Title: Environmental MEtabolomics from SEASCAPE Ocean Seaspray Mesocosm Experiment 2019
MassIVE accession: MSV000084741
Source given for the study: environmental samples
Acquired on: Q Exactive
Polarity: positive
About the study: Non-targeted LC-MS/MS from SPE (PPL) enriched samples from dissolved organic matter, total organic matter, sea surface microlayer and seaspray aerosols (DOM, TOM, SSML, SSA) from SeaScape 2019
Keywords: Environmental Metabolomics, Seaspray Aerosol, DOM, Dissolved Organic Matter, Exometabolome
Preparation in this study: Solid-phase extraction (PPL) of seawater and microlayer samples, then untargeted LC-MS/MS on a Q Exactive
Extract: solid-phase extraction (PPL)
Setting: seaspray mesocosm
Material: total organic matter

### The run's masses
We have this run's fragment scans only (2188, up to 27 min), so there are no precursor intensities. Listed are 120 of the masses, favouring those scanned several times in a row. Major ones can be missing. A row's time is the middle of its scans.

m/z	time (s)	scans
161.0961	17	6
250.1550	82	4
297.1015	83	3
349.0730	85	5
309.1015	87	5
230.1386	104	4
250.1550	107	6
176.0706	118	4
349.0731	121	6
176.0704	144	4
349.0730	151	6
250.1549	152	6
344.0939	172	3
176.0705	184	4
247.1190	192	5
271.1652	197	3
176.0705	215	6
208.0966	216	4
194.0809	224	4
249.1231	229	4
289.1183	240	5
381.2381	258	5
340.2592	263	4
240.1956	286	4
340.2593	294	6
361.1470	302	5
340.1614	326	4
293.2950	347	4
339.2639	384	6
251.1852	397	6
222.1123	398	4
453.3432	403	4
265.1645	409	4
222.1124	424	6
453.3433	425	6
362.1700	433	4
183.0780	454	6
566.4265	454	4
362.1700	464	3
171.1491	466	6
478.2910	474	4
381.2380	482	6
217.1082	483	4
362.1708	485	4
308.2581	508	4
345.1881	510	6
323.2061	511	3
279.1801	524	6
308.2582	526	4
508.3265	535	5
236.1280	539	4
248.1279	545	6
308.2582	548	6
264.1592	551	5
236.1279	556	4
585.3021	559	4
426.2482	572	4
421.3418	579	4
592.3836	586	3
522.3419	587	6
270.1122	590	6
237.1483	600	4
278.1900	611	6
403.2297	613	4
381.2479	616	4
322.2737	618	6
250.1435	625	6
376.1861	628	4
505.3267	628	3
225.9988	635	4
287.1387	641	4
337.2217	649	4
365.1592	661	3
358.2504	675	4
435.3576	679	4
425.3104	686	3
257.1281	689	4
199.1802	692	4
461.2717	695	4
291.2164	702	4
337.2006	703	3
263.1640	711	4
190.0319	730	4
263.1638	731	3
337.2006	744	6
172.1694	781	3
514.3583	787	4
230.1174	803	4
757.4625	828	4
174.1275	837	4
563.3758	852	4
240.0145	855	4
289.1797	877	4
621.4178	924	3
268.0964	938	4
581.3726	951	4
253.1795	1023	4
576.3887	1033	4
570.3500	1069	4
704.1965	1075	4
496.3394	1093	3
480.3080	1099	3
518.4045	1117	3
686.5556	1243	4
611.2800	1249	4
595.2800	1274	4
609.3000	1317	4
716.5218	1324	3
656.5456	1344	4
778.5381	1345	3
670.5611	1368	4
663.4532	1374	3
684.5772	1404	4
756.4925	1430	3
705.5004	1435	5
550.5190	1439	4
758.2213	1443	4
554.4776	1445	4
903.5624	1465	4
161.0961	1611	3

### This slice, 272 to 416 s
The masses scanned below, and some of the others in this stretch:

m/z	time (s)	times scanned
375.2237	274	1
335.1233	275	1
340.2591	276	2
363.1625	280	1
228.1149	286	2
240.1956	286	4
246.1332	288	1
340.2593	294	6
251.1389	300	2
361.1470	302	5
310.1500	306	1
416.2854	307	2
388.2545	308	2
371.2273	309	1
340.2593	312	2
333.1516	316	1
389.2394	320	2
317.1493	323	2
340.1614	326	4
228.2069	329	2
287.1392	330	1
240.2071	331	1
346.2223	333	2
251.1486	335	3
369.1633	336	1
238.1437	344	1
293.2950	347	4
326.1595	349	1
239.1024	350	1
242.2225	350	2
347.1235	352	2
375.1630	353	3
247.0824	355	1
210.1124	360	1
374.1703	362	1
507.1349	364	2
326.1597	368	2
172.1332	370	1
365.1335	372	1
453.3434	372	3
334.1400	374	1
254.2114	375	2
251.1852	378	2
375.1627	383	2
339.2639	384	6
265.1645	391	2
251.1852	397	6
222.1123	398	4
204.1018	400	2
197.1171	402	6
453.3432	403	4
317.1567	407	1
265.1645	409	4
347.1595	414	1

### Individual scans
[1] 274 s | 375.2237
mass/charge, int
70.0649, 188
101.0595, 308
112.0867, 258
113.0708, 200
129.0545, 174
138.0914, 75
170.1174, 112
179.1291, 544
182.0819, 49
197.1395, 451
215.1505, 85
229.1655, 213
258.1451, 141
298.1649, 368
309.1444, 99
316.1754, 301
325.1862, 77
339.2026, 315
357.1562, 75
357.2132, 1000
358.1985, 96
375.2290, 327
Likely formula C16H30N4O6 ([M+H]+, ion C16H31N4O6+).
Peak formulas, by exact mass:
- 70.0649 C4H8N+
- 101.0595 C5H9O2+
- 112.0867 C5H10N3+
- 113.0708 C5H9N2O+
- 129.0545 C6H9O3+
- 138.0914 C8H12NO+
- 170.1174 C9H16NO2+
- 179.1291 C9H15N4+ (loss of C7H16O6)
- 182.0819 C9H12NO3+ (loss of C7H19N3O3)
- 197.1395 C9H17N4O+ (loss of C7H14O5)
- 215.1505 C9H19N4O2+ (loss of C7H12O4)
- 229.1655 C10H21N4O2+ (loss of C6H10O4)
- 258.1451 C11H20N3O4+ (loss of C5H11NO2)
- 298.1649 C15H24NO5+ (loss of CH7N3O)
- 316.1754 C15H26NO6+ (loss of CH5N3)
- 325.1862 C15H25N4O4+
- 339.2026 C16H27N4O4+ (loss of 2 H2O)
- 357.2132 C16H29N4O5+ (loss of H2O)

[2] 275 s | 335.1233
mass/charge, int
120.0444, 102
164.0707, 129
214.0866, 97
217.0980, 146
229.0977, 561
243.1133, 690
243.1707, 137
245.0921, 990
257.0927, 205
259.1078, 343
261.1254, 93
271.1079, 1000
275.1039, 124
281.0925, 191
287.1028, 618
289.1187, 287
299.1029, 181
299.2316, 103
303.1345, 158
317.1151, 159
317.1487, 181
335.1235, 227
Likely formula C16H18N2O6 ([M+H]+, ion C16H19N2O6+).
Peak formulas, by exact mass:
- 120.0444 C7H6NO+
- 164.0707 C9H10NO2+ (loss of C7H9NO4)
- 214.0866 C13H12NO2+ (loss of C3H7NO4)
- 217.0980 C12H13N2O2+ (loss of C4H6O4)
- 229.0977 C13H13N2O2+ (loss of C3H6O4)
- 243.1133 C14H15N2O2+ (loss of C2H4O4)
- 245.0921 C13H13N2O3+ (loss of C3H6O3)
- 257.0927 C14H13N2O3+ (loss of C2H6O3)
- 259.1078 C14H15N2O3+ (loss of C2H4O3)
- 271.1079 C15H15N2O3+ (loss of CH2O2 + H2O)
- 281.0925 C16H13N2O3+ (loss of 3 H2O)
- 287.1028 C15H15N2O4+ (loss of CH4O2)
- 289.1187 C15H17N2O4+ (loss of CH2O2)
- 299.1029 C16H15N2O4+ (loss of 2 H2O)
- 335.1235 C16H19N2O6+ precursor

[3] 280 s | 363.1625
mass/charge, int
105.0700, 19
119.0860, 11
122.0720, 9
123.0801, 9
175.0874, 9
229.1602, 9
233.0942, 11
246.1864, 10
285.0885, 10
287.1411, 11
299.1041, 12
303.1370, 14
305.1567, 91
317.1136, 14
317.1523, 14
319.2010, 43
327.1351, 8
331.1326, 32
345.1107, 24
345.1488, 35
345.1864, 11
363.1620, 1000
Reads as calcium adduct ion (CaC14H31N2O4S+).

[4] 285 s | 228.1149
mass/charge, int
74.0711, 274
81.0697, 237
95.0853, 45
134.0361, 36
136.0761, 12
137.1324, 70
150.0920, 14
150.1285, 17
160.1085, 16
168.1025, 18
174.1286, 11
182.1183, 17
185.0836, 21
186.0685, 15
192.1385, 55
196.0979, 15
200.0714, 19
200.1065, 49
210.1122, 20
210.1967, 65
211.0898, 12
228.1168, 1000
Precursor loses HCl to 192.1385. Fragments with one fitting formula: 137.1324 C10H17+, 95.0853 C7H11+, 81.0697 C6H9+, 74.0711 C2H8N3+.

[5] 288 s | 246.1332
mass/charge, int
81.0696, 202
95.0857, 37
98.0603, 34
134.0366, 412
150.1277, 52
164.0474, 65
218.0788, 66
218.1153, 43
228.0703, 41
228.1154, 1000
Fragments with one fitting formula: 81.0696 C6H9+.

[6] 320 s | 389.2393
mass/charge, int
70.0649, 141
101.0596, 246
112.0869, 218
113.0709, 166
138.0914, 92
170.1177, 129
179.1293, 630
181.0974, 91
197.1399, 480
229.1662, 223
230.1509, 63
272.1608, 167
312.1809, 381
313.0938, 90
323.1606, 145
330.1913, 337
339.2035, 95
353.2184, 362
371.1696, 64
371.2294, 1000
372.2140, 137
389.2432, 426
Likely formula C17H32N4O6 ([M+H]+, ion C17H33N4O6+).
Peak formulas, by exact mass:
- 70.0649 C4H8N+
- 101.0596 C5H9O2+
- 112.0869 C5H10N3+
- 113.0709 C5H9N2O+
- 138.0914 C8H12NO+
- 170.1177 C9H16NO2+
- 179.1293 C9H15N4+
- 181.0974 C9H13N2O2+
- 197.1399 C9H17N4O+ (loss of C8H16O5)
- 229.1662 C10H21N4O2+ (loss of C7H12O4)
- 272.1608 C12H22N3O4+ (loss of C5H11NO2)
- 312.1809 C16H26NO5+ (loss of CH7N3O)
- 330.1913 C16H28NO6+ (loss of CH5N3)
- 339.2035 C16H27N4O4+
- 353.2184 C17H29N4O4+ (loss of 2 H2O)
- 371.2294 C17H31N4O5+ (loss of H2O)
- 389.2432 C17H33N4O6+ precursor

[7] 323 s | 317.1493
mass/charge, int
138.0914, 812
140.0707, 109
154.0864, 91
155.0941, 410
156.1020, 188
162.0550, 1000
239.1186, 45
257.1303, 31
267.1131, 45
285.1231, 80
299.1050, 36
Ion formula C17H21N2O4+; adduct and structure open.
Peak formulas, by exact mass:
- 138.0914 C8H12NO+ (loss of C9H9NO3)
- 140.0707 C7H10NO2+ (loss of C10H11NO2)
- 154.0864 C8H12NO2+ (loss of C9H9NO2)
- 156.1020 C8H14NO2+ (loss of C9H7NO2)
- 162.0550 C9H8NO2+ (loss of C8H13NO2)
- 239.1186 C15H15N2O+ (loss of C2H6O3)
- 267.1131 C16H15N2O2+
- 285.1231 C16H17N2O3+ (loss of CH4O)

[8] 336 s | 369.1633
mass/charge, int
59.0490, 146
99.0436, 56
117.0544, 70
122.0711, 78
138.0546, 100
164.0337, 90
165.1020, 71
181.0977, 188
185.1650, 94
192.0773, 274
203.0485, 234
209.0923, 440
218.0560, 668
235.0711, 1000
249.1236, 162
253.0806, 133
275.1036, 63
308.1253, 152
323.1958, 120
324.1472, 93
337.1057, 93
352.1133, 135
Fragments with one fitting formula: 165.1020 C9H13N2O+, 164.0337 C8H6NO3+, 138.0546 C7H8NO2+, 122.0711 C6H8N3+, 117.0544 C5H9O3+, 99.0436 C5H7O2+, 59.0490 C3H7O+.

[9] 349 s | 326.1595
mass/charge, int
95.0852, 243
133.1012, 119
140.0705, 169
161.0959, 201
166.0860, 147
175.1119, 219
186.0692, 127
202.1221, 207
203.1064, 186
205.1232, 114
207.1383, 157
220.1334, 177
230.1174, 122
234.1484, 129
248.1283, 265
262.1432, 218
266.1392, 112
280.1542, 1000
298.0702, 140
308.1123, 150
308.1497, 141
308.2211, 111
Likely formula C16H23NO6 ([M+H]+, ion C16H24NO6+). Likely class: Carboxylic acids and derivatives.
Peak formulas, by exact mass:
- 95.0852 C7H11+
- 133.1012 C10H13+ (loss of C6H11NO6)
- 140.0705 C7H10NO2+ (loss of C9H14O4)
- 161.0959 C11H13O+ (loss of C5H11NO5)
- 166.0860 C9H12NO2+ (loss of C7H12O4)
- 175.1119 C12H15O+ (loss of C4H9NO5)
- 202.1221 C13H16NO+ (loss of C3H8O5)
- 203.1064 C13H15O2+ (loss of C3H9NO4)
- 207.1383 C13H19O2+ (loss of C3H5NO4)
- 220.1334 C13H18NO2+ (loss of C3H6O4)
- 230.1174 C14H16NO2+
- 234.1484 C14H20NO2+ (loss of C2H4O4)
- 248.1283 C14H18NO3+ (loss of C2H6O3)
- 262.1432 C15H20NO3+ (loss of CH2O2 + H2O)
- 266.1392 C14H20NO4+ (loss of C2H4O2)
- 280.1542 C15H22NO4+ (loss of CH2O2)
- 308.1497 C16H22NO5+ (loss of H2O)
Chance of each structure for C16H23NO6 [M+H]+:
- COC(=O)CC1C(C(C)=CC=CC(C)C(=O)O)CNC1C(=O)O (in silico), p=0.09
- CC(=CC=CC(C)(C)C(=O)O)C1CNC(C(=O)O)C1CC(=O)O, p=0.06
- COC(=O)C(C)C=CC=C(C)C1CNC(C(=O)O)C1CC(=O)O (in silico), p=0.03
- something else, p=0.82

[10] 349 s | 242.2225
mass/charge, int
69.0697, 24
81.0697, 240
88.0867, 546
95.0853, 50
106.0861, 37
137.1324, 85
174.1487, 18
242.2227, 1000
Ion formula probably C13H28N3O+.
Peak formulas, by exact mass:
- 69.0697 C5H9+ (loss of C8H19N3O)
- 81.0697 C6H9+ (loss of C7H19N3O)
- 88.0867 C3H10N3+ (loss of C10H18O)
- 95.0853 C7H11+ (loss of C6H17N3O)
- 137.1324 C10H17+ (loss of C3H11N3O)
- 242.2227 C13H28N3O+ precursor

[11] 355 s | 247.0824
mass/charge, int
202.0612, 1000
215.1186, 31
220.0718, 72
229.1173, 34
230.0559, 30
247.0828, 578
Likely formula C11H10N4O3 ([M+H]+, ion C11H11N4O3+).
Peak formulas, by exact mass:
- 202.0612 C10H8N3O2+ (loss of CH3NO)
- 220.0718 C10H10N3O3+ (loss of HCN)
- 247.0828 C11H11N4O3+ precursor

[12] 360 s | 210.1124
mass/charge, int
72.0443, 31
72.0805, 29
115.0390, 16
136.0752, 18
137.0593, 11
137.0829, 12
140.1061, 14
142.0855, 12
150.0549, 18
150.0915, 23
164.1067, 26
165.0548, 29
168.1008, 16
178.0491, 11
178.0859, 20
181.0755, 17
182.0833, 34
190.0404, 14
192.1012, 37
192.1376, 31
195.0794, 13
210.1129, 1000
Ion formula C11H16NO3+; adduct and structure open.
Peak formulas, by exact mass:
- 72.0443 C3H6NO+ (loss of C8H10O2)
- 72.0805 C4H10N+ (loss of C7H6O3)
- 115.0390 C5H7O3+ (loss of C6H9N)
- 136.0752 C8H10NO+ (loss of C3H6O2)
- 137.0593 C8H9O2+ (loss of C3H7NO)
- 137.0829 C8H11NO+•
- 140.1061 C8H14NO+ (loss of C3H2O2)
- 142.0855 C7H12NO2+ (loss of C4H4O)
- 150.0549 C8H8NO2+ (loss of C3H8O)
- 150.0915 C9H12NO+ (loss of C2H4O2)
- 164.1067 C10H14NO+ (loss of CH2O2)
- 165.0548 C9H9O3+ (loss of C2H7N)
- 168.1008 C9H14NO2+ (loss of C2H2O)
- 178.0859 C10H12NO2+ (loss of CH4O)
- 192.1012 C11H14NO2+ (loss of H2O)
- 210.1129 C11H16NO3+ precursor

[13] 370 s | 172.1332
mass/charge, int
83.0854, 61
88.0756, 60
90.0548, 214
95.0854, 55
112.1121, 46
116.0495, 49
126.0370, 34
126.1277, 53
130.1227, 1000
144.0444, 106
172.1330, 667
Likely formula C9H17NO2 ([M+H]+, ion C9H18NO2+).
Peak formulas, by exact mass:
- 83.0854 C6H11+ (loss of C3H7NO2)
- 88.0756 C4H10NO+ (loss of C5H8O)
- 90.0548 C3H8NO2+ (loss of C6H10)
- 95.0854 C7H11+ (loss of C2H7NO2)
- 112.1121 C7H14N+ (loss of C2H4O2)
- 126.1277 C8H16N+ (loss of CH2O2)
- 130.1227 C7H16NO+ (loss of C2H2O)
- 172.1330 C9H18NO2+ precursor

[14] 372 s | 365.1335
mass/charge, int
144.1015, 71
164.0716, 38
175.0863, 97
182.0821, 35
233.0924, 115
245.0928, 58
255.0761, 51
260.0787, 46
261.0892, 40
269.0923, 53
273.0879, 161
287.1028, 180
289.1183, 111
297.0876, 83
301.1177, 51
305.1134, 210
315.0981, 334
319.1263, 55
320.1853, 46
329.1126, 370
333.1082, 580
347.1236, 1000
Likely formula C17H20N2O7 ([M+H]+, ion C17H21N2O7+).
Peak formulas, by exact mass:
- 144.1015 C7H14NO2+
- 175.0863 C10H11N2O+ (loss of C7H10O6)
- 233.0924 C12H13N2O3+ (loss of C5H8O4)
- 245.0928 C13H13N2O3+ (loss of C4H8O4)
- 255.0761 C14H11N2O3+
- 269.0923 C15H13N2O3+
- 287.1028 C15H15N2O4+ (loss of C2H6O3)
- 289.1183 C15H17N2O4+ (loss of C2H4O3)
- 297.0876 C16H13N2O4+
- 301.1177 C16H17N2O4+ (loss of CH2O2 + H2O)
- 305.1134 C15H17N2O5+ (loss of C2H4O2)
- 315.0981 C16H15N2O5+
- 329.1126 C17H17N2O5+ (loss of 2 H2O)
- 333.1082 C16H17N2O6+ (loss of CH4O)
- 347.1236 C17H19N2O6+ (loss of H2O)

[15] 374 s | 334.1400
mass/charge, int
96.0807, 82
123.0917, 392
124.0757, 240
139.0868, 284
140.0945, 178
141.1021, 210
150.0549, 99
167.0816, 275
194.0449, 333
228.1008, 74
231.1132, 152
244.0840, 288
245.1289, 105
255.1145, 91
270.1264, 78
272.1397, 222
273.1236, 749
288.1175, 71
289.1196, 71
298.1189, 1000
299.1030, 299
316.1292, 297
Ion formula probably C16H20N3O5+.
Peak formulas, by exact mass:
- 96.0807 C6H10N+
- 123.0917 C7H11N2+
- 124.0757 C7H10NO+
- 139.0868 C7H11N2O+ (loss of C9H9NO4)
- 141.1021 C7H13N2O+ (loss of C9H7NO4)
- 150.0549 C8H8NO2+ (loss of C8H12N2O3)
- 167.0816 C8H11N2O2+ (loss of C8H9NO3)
- 194.0449 C9H8NO4+ (loss of C7H12N2O)
- 228.1008 C14H14NO2+ (loss of C2H6N2O3)
- 231.1132 C13H15N2O2+ (loss of C3H5NO3)
- 244.0840 C13H12N2O3+•
- 245.1289 C14H17N2O2+ (loss of C2H3NO3)
- 272.1397 C15H18N3O2+ (loss of CH2O3)
- 273.1236 C15H17N2O3+ (loss of CH3NO2)
- 298.1189 C16H16N3O3+ (loss of 2 H2O)
- 299.1030 C16H15N2O4+ (loss of H2O + NH3)
- 316.1292 C16H18N3O4+ (loss of H2O)

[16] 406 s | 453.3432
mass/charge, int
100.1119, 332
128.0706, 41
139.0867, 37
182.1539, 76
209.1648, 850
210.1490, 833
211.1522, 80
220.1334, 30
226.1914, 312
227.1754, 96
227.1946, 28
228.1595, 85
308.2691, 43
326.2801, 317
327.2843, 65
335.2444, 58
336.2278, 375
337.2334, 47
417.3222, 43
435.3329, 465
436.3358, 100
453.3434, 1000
Ion formula C24H45N4O4+; adduct and structure open. Likely class: Lactams.
Peak formulas, by exact mass:
- 100.1119 C6H14N+
- 128.0706 C6H10NO2+
- 139.0867 C7H11N2O+
- 182.1539 C11H20NO+
- 209.1648 C12H21N2O+
- 210.1490 C12H20NO2+
- 226.1914 C12H24N3O+
- 227.1754 C12H23N2O2+
- 228.1595 C12H22NO3+
- 308.2691 C18H34N3O+ (loss of C6H11NO3)
- 326.2801 C18H36N3O2+ (loss of C6H9NO2)
- 335.2444 C18H31N4O2+ (loss of C6H14O2)
- 336.2278 C18H30N3O3+ (loss of C6H15NO)
- 417.3222 C24H41N4O2+ (loss of 2 H2O)
- 435.3329 C24H43N4O3+ (loss of H2O)
- 453.3434 C24H45N4O4+ precursor

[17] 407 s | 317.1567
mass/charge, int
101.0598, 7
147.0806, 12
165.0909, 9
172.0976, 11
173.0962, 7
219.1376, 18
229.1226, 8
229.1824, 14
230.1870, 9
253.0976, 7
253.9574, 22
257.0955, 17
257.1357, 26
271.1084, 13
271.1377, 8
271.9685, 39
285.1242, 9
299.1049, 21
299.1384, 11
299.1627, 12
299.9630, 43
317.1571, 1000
Precursor loses C2H4O2 to 257.1357. Fragments with one fitting formula: 165.0909 C10H13O2+, 101.0598 C5H9O2+.

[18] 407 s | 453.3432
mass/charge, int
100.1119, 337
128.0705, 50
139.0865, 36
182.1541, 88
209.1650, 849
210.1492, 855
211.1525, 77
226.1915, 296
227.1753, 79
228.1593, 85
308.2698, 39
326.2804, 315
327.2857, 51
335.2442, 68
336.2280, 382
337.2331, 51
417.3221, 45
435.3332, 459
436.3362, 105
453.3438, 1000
Ion formula C24H45N4O4+; adduct and structure open. Likely class: Lactams.
Peak formulas, by exact mass:
- 100.1119 C6H14N+
- 128.0705 C6H10NO2+
- 139.0865 C7H11N2O+
- 182.1541 C11H20NO+
- 209.1650 C12H21N2O+
- 210.1492 C12H20NO2+
- 226.1915 C12H24N3O+
- 227.1753 C12H23N2O2+
- 228.1593 C12H22NO3+
- 308.2698 C18H34N3O+ (loss of C6H11NO3)
- 326.2804 C18H36N3O2+ (loss of C6H9NO2)
- 335.2442 C18H31N4O2+ (loss of C6H14O2)
- 336.2280 C18H30N3O3+ (loss of C6H15NO)
- 417.3221 C24H41N4O2+ (loss of 2 H2O)
- 435.3332 C24H43N4O3+ (loss of H2O)
- 453.3438 C24H45N4O4+ precursor

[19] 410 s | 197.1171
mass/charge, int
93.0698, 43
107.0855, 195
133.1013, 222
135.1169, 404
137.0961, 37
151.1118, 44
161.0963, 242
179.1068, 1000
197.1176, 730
Putatively Loliolide (C11H16O3, [M+H]+): CC1(C)CC(O)CC2(C)OC(=O)C=C12 Regioisomers cannot be ruled out by MS2. Compound class: Organoheterocyclic compounds / Benzofurans.
Peak formulas, by exact mass:
- 93.0698 C7H9+ (loss of C4H8O3)
- 107.0855 C8H11+ (loss of C3H6O3)
- 133.1013 C10H13+ (loss of CH2O2 + H2O)
- 135.1169 C10H15+ (loss of CH2O3)
- 137.0961 C9H13O+ (loss of C2H4O2)
- 151.1118 C10H15O+ (loss of CH2O2)
- 161.0963 C11H13O+ (loss of 2 H2O)
- 179.1068 C11H15O2+ (loss of H2O)
- 197.1176 C11H17O3+ precursor

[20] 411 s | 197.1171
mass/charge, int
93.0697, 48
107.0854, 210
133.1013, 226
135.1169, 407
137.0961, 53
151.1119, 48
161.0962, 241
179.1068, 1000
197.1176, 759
C11H16O3, seen as [M+H]+. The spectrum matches Loliolide, CC1(C)CC(O)CC2(C)OC(=O)C=C12 (MSI level 2). Isomers are not excluded. Class: Organoheterocyclic compounds / Benzofurans.
Peak formulas, by exact mass:
- 93.0697 C7H9+ (loss of C4H8O3)
- 107.0854 C8H11+ (loss of C3H6O3)
- 133.1013 C10H13+ (loss of CH2O2 + H2O)
- 135.1169 C10H15+ (loss of CH2O3)
- 137.0961 C9H13O+ (loss of C2H4O2)
- 151.1119 C10H15O+ (loss of CH2O2)
- 161.0962 C11H13O+ (loss of 2 H2O)
- 179.1068 C11H15O2+ (loss of H2O)
- 197.1176 C11H17O3+ precursor

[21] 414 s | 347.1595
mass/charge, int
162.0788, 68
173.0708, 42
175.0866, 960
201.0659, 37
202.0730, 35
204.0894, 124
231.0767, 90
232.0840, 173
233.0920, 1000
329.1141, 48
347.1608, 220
Likely formula C18H22N2O5 ([M+H]+, ion C18H23N2O5+).
Peak formulas, by exact mass:
- 173.0708 C10H9N2O+ (loss of C8H14O4)
- 175.0866 C10H11N2O+ (loss of C8H12O4)
- 204.0894 C11H12N2O2+•
- 231.0767 C12H11N2O3+ (loss of C6H12O2)
- 232.0840 C12H12N2O3+•
- 233.0920 C12H13N2O3+ (loss of C6H10O2)
- 347.1608 C18H23N2O5+ precursor

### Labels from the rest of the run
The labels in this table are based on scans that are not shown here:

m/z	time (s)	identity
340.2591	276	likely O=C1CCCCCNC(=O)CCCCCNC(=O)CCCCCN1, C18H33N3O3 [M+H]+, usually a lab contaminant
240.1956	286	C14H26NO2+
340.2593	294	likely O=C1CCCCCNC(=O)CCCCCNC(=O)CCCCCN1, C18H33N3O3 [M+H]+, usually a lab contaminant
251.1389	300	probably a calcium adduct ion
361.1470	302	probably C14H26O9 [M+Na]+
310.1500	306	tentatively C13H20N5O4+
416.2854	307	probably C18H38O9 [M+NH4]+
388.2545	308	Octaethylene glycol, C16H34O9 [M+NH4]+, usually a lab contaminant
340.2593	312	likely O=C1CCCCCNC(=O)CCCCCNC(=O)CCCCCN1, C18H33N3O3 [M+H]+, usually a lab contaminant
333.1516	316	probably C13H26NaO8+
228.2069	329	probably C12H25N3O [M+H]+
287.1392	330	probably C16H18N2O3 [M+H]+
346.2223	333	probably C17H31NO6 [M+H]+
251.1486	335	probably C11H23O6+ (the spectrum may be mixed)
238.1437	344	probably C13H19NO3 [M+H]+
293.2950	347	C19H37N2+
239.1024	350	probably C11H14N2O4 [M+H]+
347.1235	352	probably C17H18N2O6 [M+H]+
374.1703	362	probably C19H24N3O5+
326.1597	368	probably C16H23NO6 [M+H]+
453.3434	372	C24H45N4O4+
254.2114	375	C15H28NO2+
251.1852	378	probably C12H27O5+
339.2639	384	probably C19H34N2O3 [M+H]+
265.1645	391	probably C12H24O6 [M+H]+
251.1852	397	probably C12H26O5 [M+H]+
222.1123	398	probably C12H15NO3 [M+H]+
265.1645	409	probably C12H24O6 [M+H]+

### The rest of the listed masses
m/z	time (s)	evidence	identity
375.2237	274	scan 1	probably C16H30N4O6 [M+H]+
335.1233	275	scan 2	probably C16H18N2O6 [M+H]+
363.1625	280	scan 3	probably a calcium adduct ion
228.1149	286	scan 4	not assigned
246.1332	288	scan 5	not assigned
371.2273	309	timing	probably [M+H]+ of the molecule that gives 388.2545 (Octaethylene glycol), usually a lab contaminant
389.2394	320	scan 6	probably C17H32N4O6 [M+H]+
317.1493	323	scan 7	C17H21N2O4+
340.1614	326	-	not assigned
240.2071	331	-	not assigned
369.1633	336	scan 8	not assigned
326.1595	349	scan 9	probably C16H23NO6 [M+H]+
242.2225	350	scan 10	tentatively C13H28N3O+
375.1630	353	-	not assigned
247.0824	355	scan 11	probably C11H10N4O3 [M+H]+
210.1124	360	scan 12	C11H16NO3+
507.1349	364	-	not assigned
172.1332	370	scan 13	probably C9H17NO2 [M+H]+
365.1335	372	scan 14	probably C17H20N2O7 [M+H]+
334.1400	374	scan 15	tentatively C16H20N3O5+
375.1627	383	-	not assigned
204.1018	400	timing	probably [M+H-H2O]+ of the molecule that gives 222.1123 (C12H15NO3)
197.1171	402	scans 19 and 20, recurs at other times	putatively Loliolide, C11H16O3 [M+H]+ (perhaps background, or a peak's tail)
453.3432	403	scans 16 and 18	C24H45N4O4+
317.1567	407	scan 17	not assigned
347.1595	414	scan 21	probably C18H22N2O5 [M+H]+

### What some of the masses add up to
- At 308 s, 2 masses probably come from one molecule, Octaethylene glycol (C16H34O9), usually a lab contaminant: 388.2545 [M+NH4]+ and 371.2273 [M+H]+.
- At 398 s, 2 masses probably come from one molecule, C12H15NO3: 222.1123 [M+H]+ and 204.1018 [M+H-H2O]+.